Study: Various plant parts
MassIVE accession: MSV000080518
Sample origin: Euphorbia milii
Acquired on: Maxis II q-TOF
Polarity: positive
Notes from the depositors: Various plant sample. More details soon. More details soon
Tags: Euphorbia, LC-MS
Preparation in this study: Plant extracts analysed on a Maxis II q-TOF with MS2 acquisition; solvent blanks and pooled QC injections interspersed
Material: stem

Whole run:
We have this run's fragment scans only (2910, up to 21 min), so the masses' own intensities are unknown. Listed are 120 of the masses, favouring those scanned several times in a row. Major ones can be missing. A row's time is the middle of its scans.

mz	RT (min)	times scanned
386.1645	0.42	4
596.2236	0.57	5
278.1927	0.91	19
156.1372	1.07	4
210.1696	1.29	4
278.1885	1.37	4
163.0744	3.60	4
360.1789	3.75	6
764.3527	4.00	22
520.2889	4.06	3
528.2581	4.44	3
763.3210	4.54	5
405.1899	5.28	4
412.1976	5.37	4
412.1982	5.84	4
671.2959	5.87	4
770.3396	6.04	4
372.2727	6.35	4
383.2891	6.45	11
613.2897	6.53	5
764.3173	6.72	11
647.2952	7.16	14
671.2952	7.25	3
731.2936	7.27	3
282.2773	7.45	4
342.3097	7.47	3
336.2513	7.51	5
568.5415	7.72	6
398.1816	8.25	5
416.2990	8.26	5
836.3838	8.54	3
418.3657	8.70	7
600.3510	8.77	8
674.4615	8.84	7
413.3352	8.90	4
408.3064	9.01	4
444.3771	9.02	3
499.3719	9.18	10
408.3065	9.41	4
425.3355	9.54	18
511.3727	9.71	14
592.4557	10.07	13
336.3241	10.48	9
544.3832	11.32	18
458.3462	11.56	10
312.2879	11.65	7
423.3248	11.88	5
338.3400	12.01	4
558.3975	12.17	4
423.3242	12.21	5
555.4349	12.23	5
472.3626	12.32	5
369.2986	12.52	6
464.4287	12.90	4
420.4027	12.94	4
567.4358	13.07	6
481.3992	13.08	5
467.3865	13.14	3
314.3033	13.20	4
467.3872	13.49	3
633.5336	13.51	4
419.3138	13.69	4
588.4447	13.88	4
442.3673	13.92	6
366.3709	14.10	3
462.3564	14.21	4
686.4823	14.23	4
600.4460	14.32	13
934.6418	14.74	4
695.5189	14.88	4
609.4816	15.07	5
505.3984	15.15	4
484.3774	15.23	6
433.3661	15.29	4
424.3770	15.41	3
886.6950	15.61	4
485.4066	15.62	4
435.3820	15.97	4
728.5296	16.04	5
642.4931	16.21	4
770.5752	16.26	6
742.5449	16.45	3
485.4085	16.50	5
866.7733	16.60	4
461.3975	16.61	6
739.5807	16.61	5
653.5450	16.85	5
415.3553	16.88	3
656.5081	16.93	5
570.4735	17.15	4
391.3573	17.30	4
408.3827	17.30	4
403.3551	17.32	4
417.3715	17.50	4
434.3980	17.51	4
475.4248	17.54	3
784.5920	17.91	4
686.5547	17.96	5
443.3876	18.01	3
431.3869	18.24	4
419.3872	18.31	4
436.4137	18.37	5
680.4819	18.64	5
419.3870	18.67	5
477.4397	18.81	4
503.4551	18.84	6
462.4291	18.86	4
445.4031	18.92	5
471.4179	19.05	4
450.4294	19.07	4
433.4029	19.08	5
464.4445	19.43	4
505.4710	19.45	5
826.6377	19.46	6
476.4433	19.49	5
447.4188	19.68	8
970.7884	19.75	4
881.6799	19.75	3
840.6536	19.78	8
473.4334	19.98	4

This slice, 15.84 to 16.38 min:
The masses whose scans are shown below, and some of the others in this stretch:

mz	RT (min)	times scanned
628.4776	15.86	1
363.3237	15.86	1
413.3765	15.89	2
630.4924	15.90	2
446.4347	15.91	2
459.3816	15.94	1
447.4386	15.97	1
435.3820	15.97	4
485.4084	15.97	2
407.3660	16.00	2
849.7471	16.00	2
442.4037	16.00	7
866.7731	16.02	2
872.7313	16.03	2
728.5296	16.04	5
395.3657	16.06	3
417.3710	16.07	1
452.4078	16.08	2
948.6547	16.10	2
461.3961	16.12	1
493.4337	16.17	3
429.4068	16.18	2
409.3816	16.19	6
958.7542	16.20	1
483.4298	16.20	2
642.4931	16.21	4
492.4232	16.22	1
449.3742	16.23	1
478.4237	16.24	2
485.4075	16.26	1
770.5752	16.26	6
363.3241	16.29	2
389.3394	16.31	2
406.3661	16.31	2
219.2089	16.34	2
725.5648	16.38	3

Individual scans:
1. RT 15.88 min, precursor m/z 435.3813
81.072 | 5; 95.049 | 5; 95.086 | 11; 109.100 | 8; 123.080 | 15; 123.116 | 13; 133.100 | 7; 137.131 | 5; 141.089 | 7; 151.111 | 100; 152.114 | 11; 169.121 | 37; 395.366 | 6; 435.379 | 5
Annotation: Ion formula C28H51O3+; adduct and structure open. This scan alone may not settle the call. Confidence 0.92.
Peak formulas, by exact mass:
435.379 C28H51O3+ precursor
169.121 C10H17O2+
151.111 C10H15O+
141.089 C8H13O2+
137.131 C10H17+
133.100 C10H13+
123.116 C9H15+
123.080 C8H11O+
109.100 C8H13+
95.086 C7H11+
95.049 C6H7O+

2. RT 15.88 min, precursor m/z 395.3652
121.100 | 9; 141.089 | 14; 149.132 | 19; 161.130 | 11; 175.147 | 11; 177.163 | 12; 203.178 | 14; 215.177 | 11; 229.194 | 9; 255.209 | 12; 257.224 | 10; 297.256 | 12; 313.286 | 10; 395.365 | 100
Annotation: Best ion formula, uncertain: C29H47+. Confidence 0.77.
Peak formulas, by exact mass:
395.365 C29H47+ precursor
313.286 C23H37+ loss of C6H10
297.256 C22H33+ loss of C7H14
257.224 C19H29+ loss of C10H18
255.209 C19H27+ loss of C10H20
229.194 C17H25+ loss of C12H22
215.177 C16H23+ loss of C13H24
203.178 C15H23+ loss of C14H24
177.163 C13H21+
175.147 C13H19+
149.132 C11H17+
121.100 C9H13+

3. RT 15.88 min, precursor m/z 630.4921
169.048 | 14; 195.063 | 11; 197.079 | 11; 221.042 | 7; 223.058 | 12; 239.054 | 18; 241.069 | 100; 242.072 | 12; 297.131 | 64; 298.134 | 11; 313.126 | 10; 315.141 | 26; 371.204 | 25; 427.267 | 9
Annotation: Best ion formula, uncertain: C35H68NO8+. Confidence 0.56.
Peak formulas, by exact mass:
313.126 C15H21O7+
297.131 C15H21O6+
241.069 C11H13O6+
239.054 C11H11O6+
223.058 C11H11O5+
221.042 C11H9O5+
197.079 C10H13O4+
195.063 C10H11O4+
169.048 C8H9O4+

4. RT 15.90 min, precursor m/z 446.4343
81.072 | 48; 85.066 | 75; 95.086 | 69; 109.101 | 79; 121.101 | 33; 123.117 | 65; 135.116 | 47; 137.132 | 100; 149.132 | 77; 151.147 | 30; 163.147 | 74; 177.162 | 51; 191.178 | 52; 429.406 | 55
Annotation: C30H56NO+; most likely C30H52O as [M+NH4]+. No structure assigned. Confidence 0.82.
Peak formulas, by exact mass:
429.406 C30H53O+ loss of NH3
191.178 C14H23+
177.162 C13H21+
163.147 C12H19+
151.147 C11H19+
149.132 C11H17+
137.132 C10H17+
135.116 C10H15+
123.117 C9H15+
121.101 C9H13+
109.101 C8H13+
95.086 C7H11+
85.066 C5H9O+

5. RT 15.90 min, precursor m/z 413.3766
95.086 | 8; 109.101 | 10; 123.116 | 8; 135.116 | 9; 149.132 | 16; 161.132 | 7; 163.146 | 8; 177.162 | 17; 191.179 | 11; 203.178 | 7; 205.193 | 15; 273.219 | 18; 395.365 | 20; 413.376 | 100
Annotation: C29H49O+; most likely C29H48O as [M+H]+. No structure assigned. Confidence 0.86.
Peak formulas, by exact mass:
413.376 C29H49O+ precursor
395.365 C29H47+ loss of H2O
273.219 C19H29O+ loss of C10H20
205.193 C15H25+
203.178 C15H23+
191.179 C14H23+
177.162 C13H21+
163.146 C12H19+
161.132 C12H17+
149.132 C11H17+
135.116 C10H15+
123.116 C9H15+
109.101 C8H13+
95.086 C7H11+

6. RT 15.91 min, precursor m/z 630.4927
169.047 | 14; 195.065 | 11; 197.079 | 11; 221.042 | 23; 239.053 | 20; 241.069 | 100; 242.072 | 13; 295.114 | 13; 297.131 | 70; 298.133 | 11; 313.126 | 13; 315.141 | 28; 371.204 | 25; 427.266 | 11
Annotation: C35H68NO8+; most likely C35H64O8 as [M+NH4]+. No structure assigned. Confidence 0.89.
Peak formulas, by exact mass:
313.126 C15H21O7+
297.131 C15H21O6+
241.069 C11H13O6+
239.053 C11H11O6+
221.042 C11H9O5+
197.079 C10H13O4+
195.065 C10H11O4+
169.047 C8H9O4+

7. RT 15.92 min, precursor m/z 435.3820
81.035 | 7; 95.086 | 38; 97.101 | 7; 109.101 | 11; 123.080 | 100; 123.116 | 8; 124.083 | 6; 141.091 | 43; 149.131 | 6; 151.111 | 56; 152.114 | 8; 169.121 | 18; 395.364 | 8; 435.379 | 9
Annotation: Ion formula C28H51O3+; adduct and structure open. This scan alone may not settle the call. Confidence 0.90.
Peak formulas, by exact mass:
435.379 C28H51O3+ precursor
169.121 C10H17O2+
151.111 C10H15O+
149.131 C11H17+
141.091 C8H13O2+
123.116 C9H15+
123.080 C8H11O+
109.101 C8H13+
97.101 C7H13+
95.086 C7H11+
81.035 C5H5O+

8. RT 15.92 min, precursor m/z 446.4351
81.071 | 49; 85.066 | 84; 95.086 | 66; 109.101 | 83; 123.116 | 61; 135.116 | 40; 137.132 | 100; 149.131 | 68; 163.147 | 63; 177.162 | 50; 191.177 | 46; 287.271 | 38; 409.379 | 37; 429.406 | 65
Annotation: C30H56NO+; most likely C30H52O as [M+NH4]+. No structure assigned. Confidence 0.82.
Peak formulas, by exact mass:
429.406 C30H53O+ loss of NH3
287.271 C21H35+ loss of C9H21NO
191.177 C14H23+
177.162 C13H21+
163.147 C12H19+
149.131 C11H17+
137.132 C10H17+
135.116 C10H15+
123.116 C9H15+
109.101 C8H13+
95.086 C7H11+
85.066 C5H9O+
81.071 C6H9+

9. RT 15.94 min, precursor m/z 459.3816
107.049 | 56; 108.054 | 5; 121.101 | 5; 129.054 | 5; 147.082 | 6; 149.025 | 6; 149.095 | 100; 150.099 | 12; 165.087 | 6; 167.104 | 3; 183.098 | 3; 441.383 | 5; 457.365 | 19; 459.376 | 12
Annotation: Best ion formula, uncertain: C30H51O3+. This scan alone may not settle the call. Confidence 0.71.
Peak formulas, by exact mass:
149.095 C10H13O+
129.054 C6H9O3+
121.101 C9H13+
107.049 C7H7O+

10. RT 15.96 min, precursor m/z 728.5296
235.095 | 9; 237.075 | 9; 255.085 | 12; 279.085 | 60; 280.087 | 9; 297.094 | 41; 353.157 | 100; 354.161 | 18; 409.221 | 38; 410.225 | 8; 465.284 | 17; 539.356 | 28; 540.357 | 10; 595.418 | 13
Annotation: Candidate ion formulas, none certain: C40H75NO8P+ 0.12.

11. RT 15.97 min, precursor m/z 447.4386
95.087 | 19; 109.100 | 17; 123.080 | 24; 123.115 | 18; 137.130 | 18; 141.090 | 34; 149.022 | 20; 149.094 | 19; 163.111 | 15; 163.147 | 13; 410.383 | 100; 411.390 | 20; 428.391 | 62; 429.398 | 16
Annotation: Fragments with one fitting formula: 95.087 C7H11+.

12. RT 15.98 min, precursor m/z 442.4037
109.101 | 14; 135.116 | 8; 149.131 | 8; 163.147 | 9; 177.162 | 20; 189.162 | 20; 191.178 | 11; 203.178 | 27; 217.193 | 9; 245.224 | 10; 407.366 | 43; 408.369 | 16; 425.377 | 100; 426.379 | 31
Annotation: Ion formula C30H52NO+; adduct and structure open. This ion alone may not settle the call. Confidence 0.94.
Peak formulas, by exact mass:
425.377 C30H49O+ loss of NH3
407.366 C30H47+ loss of H2O + NH3
245.224 C18H29+ loss of C12H23NO
217.193 C16H25+
203.178 C15H23+
191.178 C14H23+
189.162 C14H21+
177.162 C13H21+
163.147 C12H19+
149.131 C11H17+
135.116 C10H15+
109.101 C8H13+

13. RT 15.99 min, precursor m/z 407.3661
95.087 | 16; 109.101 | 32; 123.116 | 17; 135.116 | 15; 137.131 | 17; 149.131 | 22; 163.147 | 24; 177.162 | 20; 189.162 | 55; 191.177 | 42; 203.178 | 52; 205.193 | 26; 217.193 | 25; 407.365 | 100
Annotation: Ion formula C30H47+; adduct and structure open. This scan alone may not settle the call. Confidence 0.94.
Peak formulas, by exact mass:
407.365 C30H47+ precursor
217.193 C16H25+ loss of C14H22
205.193 C15H25+
203.178 C15H23+
191.177 C14H23+
189.162 C14H21+
177.162 C13H21+
163.147 C12H19+
149.131 C11H17+
137.131 C10H17+
135.116 C10H15+
123.116 C9H15+
109.101 C8H13+
95.087 C7H11+

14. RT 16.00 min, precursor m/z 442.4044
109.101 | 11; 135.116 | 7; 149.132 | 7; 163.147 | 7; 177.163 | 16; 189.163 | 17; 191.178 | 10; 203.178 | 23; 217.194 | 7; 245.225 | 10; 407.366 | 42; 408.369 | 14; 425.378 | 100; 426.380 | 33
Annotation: Best ion formula, uncertain: C30H52NO+. This ion alone may not settle the call. Confidence 0.86.
Peak formulas, by exact mass:
425.378 C30H49O+ loss of NH3
407.366 C30H47+ loss of H2O + NH3
245.225 C18H29+ loss of C12H23NO
217.194 C16H25+
203.178 C15H23+
191.178 C14H23+
189.163 C14H21+
177.163 C13H21+
163.147 C12H19+
149.132 C11H17+
135.116 C10H15+
109.101 C8H13+

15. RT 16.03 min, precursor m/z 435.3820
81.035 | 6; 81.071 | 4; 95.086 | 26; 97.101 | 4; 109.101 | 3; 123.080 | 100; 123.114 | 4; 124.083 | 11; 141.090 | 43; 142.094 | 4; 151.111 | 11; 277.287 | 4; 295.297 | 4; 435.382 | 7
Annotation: Ion formula C28H51O3+; adduct and structure open. Confidence 0.94.
Peak formulas, by exact mass:
435.382 C28H51O3+ precursor
277.287 C20H37+ loss of C8H14O3
151.111 C10H15O+
141.090 C8H13O2+
123.080 C8H11O+
95.086 C7H11+
81.035 C5H5O+

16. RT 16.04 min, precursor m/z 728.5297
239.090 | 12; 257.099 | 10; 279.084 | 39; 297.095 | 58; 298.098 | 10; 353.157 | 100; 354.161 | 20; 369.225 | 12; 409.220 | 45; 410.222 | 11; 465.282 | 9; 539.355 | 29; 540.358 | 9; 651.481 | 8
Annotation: Candidate ion formulas, none certain: C40H75NO8P+ 0.08.

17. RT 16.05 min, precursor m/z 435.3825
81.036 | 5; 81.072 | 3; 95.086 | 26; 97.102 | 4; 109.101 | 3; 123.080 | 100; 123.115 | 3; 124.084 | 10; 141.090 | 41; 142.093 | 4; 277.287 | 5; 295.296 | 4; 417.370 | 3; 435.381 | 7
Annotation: Ion formula C28H51O3+; adduct and structure open. Confidence 0.94.
Peak formulas, by exact mass:
435.381 C28H51O3+ precursor
295.296 C20H39O+ loss of C8H12O2
277.287 C20H37+ loss of C8H14O3
141.090 C8H13O2+
123.080 C8H11O+
97.102 C7H13+
95.086 C7H11+

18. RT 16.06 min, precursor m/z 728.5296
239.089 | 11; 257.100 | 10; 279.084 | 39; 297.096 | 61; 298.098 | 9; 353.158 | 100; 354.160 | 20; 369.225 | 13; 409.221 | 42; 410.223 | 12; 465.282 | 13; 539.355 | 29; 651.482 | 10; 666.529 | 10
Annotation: Candidate ion formulas, none certain: C40H75NO8P+ 0.09.

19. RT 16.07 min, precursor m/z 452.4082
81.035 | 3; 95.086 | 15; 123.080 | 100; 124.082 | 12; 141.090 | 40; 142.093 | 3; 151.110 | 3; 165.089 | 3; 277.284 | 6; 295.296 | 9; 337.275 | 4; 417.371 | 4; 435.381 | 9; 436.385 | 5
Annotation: C28H54NO3+; most likely C28H50O3 as [M+NH4]+. No structure assigned. Confidence 0.83.
Peak formulas, by exact mass:
435.381 C28H51O3+ loss of NH3
417.371 C28H49O2+ loss of H2O + NH3
337.275 C21H37O3+ loss of C7H17N
295.296 C20H39O+ loss of C8H15NO2
141.090 C8H13O2+
123.080 C8H11O+
95.086 C7H11+

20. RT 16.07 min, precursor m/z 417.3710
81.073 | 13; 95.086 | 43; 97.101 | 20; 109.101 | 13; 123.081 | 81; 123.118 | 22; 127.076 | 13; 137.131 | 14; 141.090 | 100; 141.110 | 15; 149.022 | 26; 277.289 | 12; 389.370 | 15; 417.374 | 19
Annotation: Elutes with scan 19, and the two masses fit one molecule, C28H50O3, as [M+NH4]+ there and [M+H-H2O]+ here. That would make the ion C28H49O2+.
Peak formulas, by exact mass:
417.374 C28H49O2+ precursor
277.289 C20H37+ loss of C8H12O2
141.090 C8H13O2+
137.131 C10H17+
127.076 C7H11O2+
123.118 C9H15+
123.081 C8H11O+
109.101 C8H13+
97.101 C7H13+
95.086 C7H11+

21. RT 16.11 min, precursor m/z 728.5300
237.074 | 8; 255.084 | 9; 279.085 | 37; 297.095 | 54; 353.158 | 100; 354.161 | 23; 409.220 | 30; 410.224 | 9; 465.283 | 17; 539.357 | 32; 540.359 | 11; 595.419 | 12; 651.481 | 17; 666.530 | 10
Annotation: Candidate ion formulas, none certain: C40H75NO8P+ 0.09.

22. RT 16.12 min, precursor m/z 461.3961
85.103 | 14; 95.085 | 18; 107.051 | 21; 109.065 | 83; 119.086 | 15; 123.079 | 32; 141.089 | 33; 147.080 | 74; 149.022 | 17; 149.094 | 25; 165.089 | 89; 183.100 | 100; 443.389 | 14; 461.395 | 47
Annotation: Candidate ion formulas, none certain: C25H53N2O5+ 0.35; C28H54NaO3+ 0.11. Fragments with one fitting formula: 85.103 C6H13+.

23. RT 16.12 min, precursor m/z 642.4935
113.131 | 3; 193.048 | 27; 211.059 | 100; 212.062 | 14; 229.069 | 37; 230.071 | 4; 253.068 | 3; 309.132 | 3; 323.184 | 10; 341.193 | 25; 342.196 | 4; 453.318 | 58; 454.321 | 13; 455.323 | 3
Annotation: C36H68NO8+; most likely C36H64O8 as [M+NH4]+. No structure assigned. Confidence 0.88.
Peak formulas, by exact mass:
453.318 C26H45O6+ loss of C10H23NO2
323.184 C18H27O5+
229.069 C10H13O6+
211.059 C10H11O5+
193.048 C10H9O4+

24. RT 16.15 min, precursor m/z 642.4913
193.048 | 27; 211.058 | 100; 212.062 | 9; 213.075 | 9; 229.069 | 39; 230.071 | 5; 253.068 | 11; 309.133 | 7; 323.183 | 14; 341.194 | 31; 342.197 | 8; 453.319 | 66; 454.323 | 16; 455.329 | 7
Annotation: C36H68NO8+; most likely C36H64O8 as [M+NH4]+. No structure assigned. Confidence 0.88.
Peak formulas, by exact mass:
453.319 C26H45O6+ loss of C10H23NO2
341.194 C18H29O6+
309.133 C16H21O6+
253.068 C12H13O6+
229.069 C10H13O6+
213.075 C10H13O5+
211.058 C10H11O5+
193.048 C10H9O4+

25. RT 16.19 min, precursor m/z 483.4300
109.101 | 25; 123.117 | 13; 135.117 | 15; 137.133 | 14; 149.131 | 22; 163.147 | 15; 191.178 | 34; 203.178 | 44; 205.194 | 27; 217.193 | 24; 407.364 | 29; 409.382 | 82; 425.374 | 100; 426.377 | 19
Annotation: Ion formula C32H55N2O+; adduct and structure open. This ion alone may not settle the call. Confidence 0.97.
Peak formulas, by exact mass:
425.374 C30H49O+ loss of C2H6N2
409.382 C30H49+ loss of C2H6N2O
407.364 C30H47+ loss of C2H8N2O
217.193 C16H25+
205.194 C15H25+
203.178 C15H23+
191.178 C14H23+
163.147 C12H19+
149.131 C11H17+
137.133 C10H17+
135.117 C10H15+
123.117 C9H15+
109.101 C8H13+

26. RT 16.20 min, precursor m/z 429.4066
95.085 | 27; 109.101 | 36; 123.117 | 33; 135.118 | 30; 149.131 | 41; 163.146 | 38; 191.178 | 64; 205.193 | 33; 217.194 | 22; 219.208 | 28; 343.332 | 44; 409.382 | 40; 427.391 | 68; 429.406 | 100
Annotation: Best ion formula, uncertain: C30H53O+. This ion alone may not settle the call. Confidence 0.73.
Peak formulas, by exact mass:
429.406 C30H53O+ precursor
343.332 C25H43+ loss of C5H10O
219.208 C16H27+
217.194 C16H25+
205.193 C15H25+
191.178 C14H23+
163.146 C12H19+
149.131 C11H17+
135.118 C10H15+
123.117 C9H15+
109.101 C8H13+
95.085 C7H11+

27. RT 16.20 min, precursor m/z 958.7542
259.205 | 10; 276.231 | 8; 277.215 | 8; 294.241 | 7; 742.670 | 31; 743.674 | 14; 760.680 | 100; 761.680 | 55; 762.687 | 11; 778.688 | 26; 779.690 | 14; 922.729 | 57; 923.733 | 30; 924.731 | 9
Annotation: Neutral losses: 2 H2O to 922.729, C6H12O6 to 778.688.

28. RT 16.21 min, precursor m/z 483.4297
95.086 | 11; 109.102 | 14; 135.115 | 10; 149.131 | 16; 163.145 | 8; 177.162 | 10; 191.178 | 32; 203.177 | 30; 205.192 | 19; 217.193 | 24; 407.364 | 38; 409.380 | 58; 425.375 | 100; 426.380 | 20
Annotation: Ion formula C32H55N2O+; adduct and structure open. This ion alone may not settle the call. Confidence 0.98.
Peak formulas, by exact mass:
425.375 C30H49O+ loss of C2H6N2
409.380 C30H49+ loss of C2H6N2O
407.364 C30H47+ loss of C2H8N2O
217.193 C16H25+
203.177 C15H23+
191.178 C14H23+
177.162 C13H21+
149.131 C11H17+
135.115 C10H15+
109.102 C8H13+
95.086 C7H11+

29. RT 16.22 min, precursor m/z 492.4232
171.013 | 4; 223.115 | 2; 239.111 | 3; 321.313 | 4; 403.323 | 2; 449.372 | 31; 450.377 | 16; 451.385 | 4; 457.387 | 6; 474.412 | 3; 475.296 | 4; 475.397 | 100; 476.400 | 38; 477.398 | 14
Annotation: Candidate ion formulas, none certain: C34H54NO+ 0.57; C31H58NOS+ 0.15. Under C34H54NO+: fragments: 475.397 C34H51O+, 457.387 C34H49+, 449.372 C32H49O+, 321.313 C22H41O+. Neutral losses: NH3 to 475.397.

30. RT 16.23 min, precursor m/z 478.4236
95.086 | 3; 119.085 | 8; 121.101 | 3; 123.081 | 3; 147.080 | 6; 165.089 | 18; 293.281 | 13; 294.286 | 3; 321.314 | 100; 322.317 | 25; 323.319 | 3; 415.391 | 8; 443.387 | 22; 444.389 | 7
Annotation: C30H56NO3+; most likely C30H52O3 as [M+NH4]+. No structure assigned. Confidence 0.78.
Peak formulas, by exact mass:
443.387 C30H51O2+ loss of H2O + NH3
415.391 C29H51O+ loss of CH5NO2
321.314 C22H41O+ loss of C8H15NO2
293.281 C20H37O+ loss of C10H19NO2
165.089 C10H13O2+
147.080 C10H11O+
119.085 C9H11+

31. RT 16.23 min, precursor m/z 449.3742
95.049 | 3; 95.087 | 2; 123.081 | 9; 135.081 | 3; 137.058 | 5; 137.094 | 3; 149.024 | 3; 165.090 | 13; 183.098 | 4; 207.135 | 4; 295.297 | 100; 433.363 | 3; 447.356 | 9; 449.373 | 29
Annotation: C30H50NaO+; most likely C30H50O as [M+Na]+. No structure assigned. This ion alone may not settle the call. Confidence 0.86.
Peak formulas, by exact mass:
449.373 C30H50NaO+ precursor
295.297 C20H39O+ loss of C10H11Na
123.081 C8H11O+

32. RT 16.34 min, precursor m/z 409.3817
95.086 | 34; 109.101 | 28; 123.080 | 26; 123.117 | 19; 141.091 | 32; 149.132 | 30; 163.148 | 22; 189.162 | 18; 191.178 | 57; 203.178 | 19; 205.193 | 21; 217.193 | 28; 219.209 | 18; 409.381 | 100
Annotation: Ion formula C30H49+; adduct and structure open. Confidence 0.98.
Peak formulas, by exact mass:
409.381 C30H49+ precursor
219.209 C16H27+ loss of C14H22
217.193 C16H25+ loss of C14H24
205.193 C15H25+
203.178 C15H23+
191.178 C14H23+
189.162 C14H21+
163.148 C12H19+
149.132 C11H17+
123.117 C9H15+
109.101 C8H13+
95.086 C7H11+

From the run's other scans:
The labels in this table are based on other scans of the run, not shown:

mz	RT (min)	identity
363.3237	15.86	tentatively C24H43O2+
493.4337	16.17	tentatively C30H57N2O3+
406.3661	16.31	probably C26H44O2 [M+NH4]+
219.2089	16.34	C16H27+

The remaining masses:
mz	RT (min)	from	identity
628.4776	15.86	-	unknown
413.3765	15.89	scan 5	probably C29H48O [M+H]+
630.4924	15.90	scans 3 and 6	probably C35H64O8 [M+NH4]+
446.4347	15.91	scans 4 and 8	probably C30H52O [M+NH4]+
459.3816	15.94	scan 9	tentatively C30H51O3+
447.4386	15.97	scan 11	unknown
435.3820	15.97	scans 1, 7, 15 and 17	probably C28H51O3+
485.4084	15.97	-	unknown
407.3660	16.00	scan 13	probably C30H47+
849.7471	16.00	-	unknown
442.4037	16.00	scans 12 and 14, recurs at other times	probably C30H52NO+ (perhaps background, or a peak's tail)
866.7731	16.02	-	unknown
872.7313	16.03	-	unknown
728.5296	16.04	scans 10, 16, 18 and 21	unknown
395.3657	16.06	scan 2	tentatively C29H47+
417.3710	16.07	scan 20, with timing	probably [M+H-H2O]+ of the molecule that gives 452.4078 (C28H50O3)
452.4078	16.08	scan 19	probably C28H50O3 [M+NH4]+
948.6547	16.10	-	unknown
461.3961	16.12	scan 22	unknown
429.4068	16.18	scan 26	tentatively C30H53O+
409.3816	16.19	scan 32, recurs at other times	C30H49+ (perhaps background, or a peak's tail)
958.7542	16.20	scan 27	unknown
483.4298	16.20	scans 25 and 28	probably C32H55N2O+
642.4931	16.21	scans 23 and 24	probably C36H64O8 [M+NH4]+
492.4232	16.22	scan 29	unknown
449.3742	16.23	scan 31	probably C30H50O [M+Na]+
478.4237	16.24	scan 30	probably C30H52O3 [M+NH4]+
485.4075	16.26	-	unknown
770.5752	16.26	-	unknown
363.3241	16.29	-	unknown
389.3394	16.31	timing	probably [M+H]+ of the molecule that gives 406.3661 (C26H44O2)
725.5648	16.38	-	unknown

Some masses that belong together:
- At 16.08 min, 2 masses probably come from one molecule, C28H50O3: 452.4078 [M+NH4]+ and 417.3710 [M+H-H2O]+.
- At 16.31 min, 2 masses probably come from one molecule, C26H44O2: 406.3661 [M+NH4]+ and 389.3394 [M+H]+.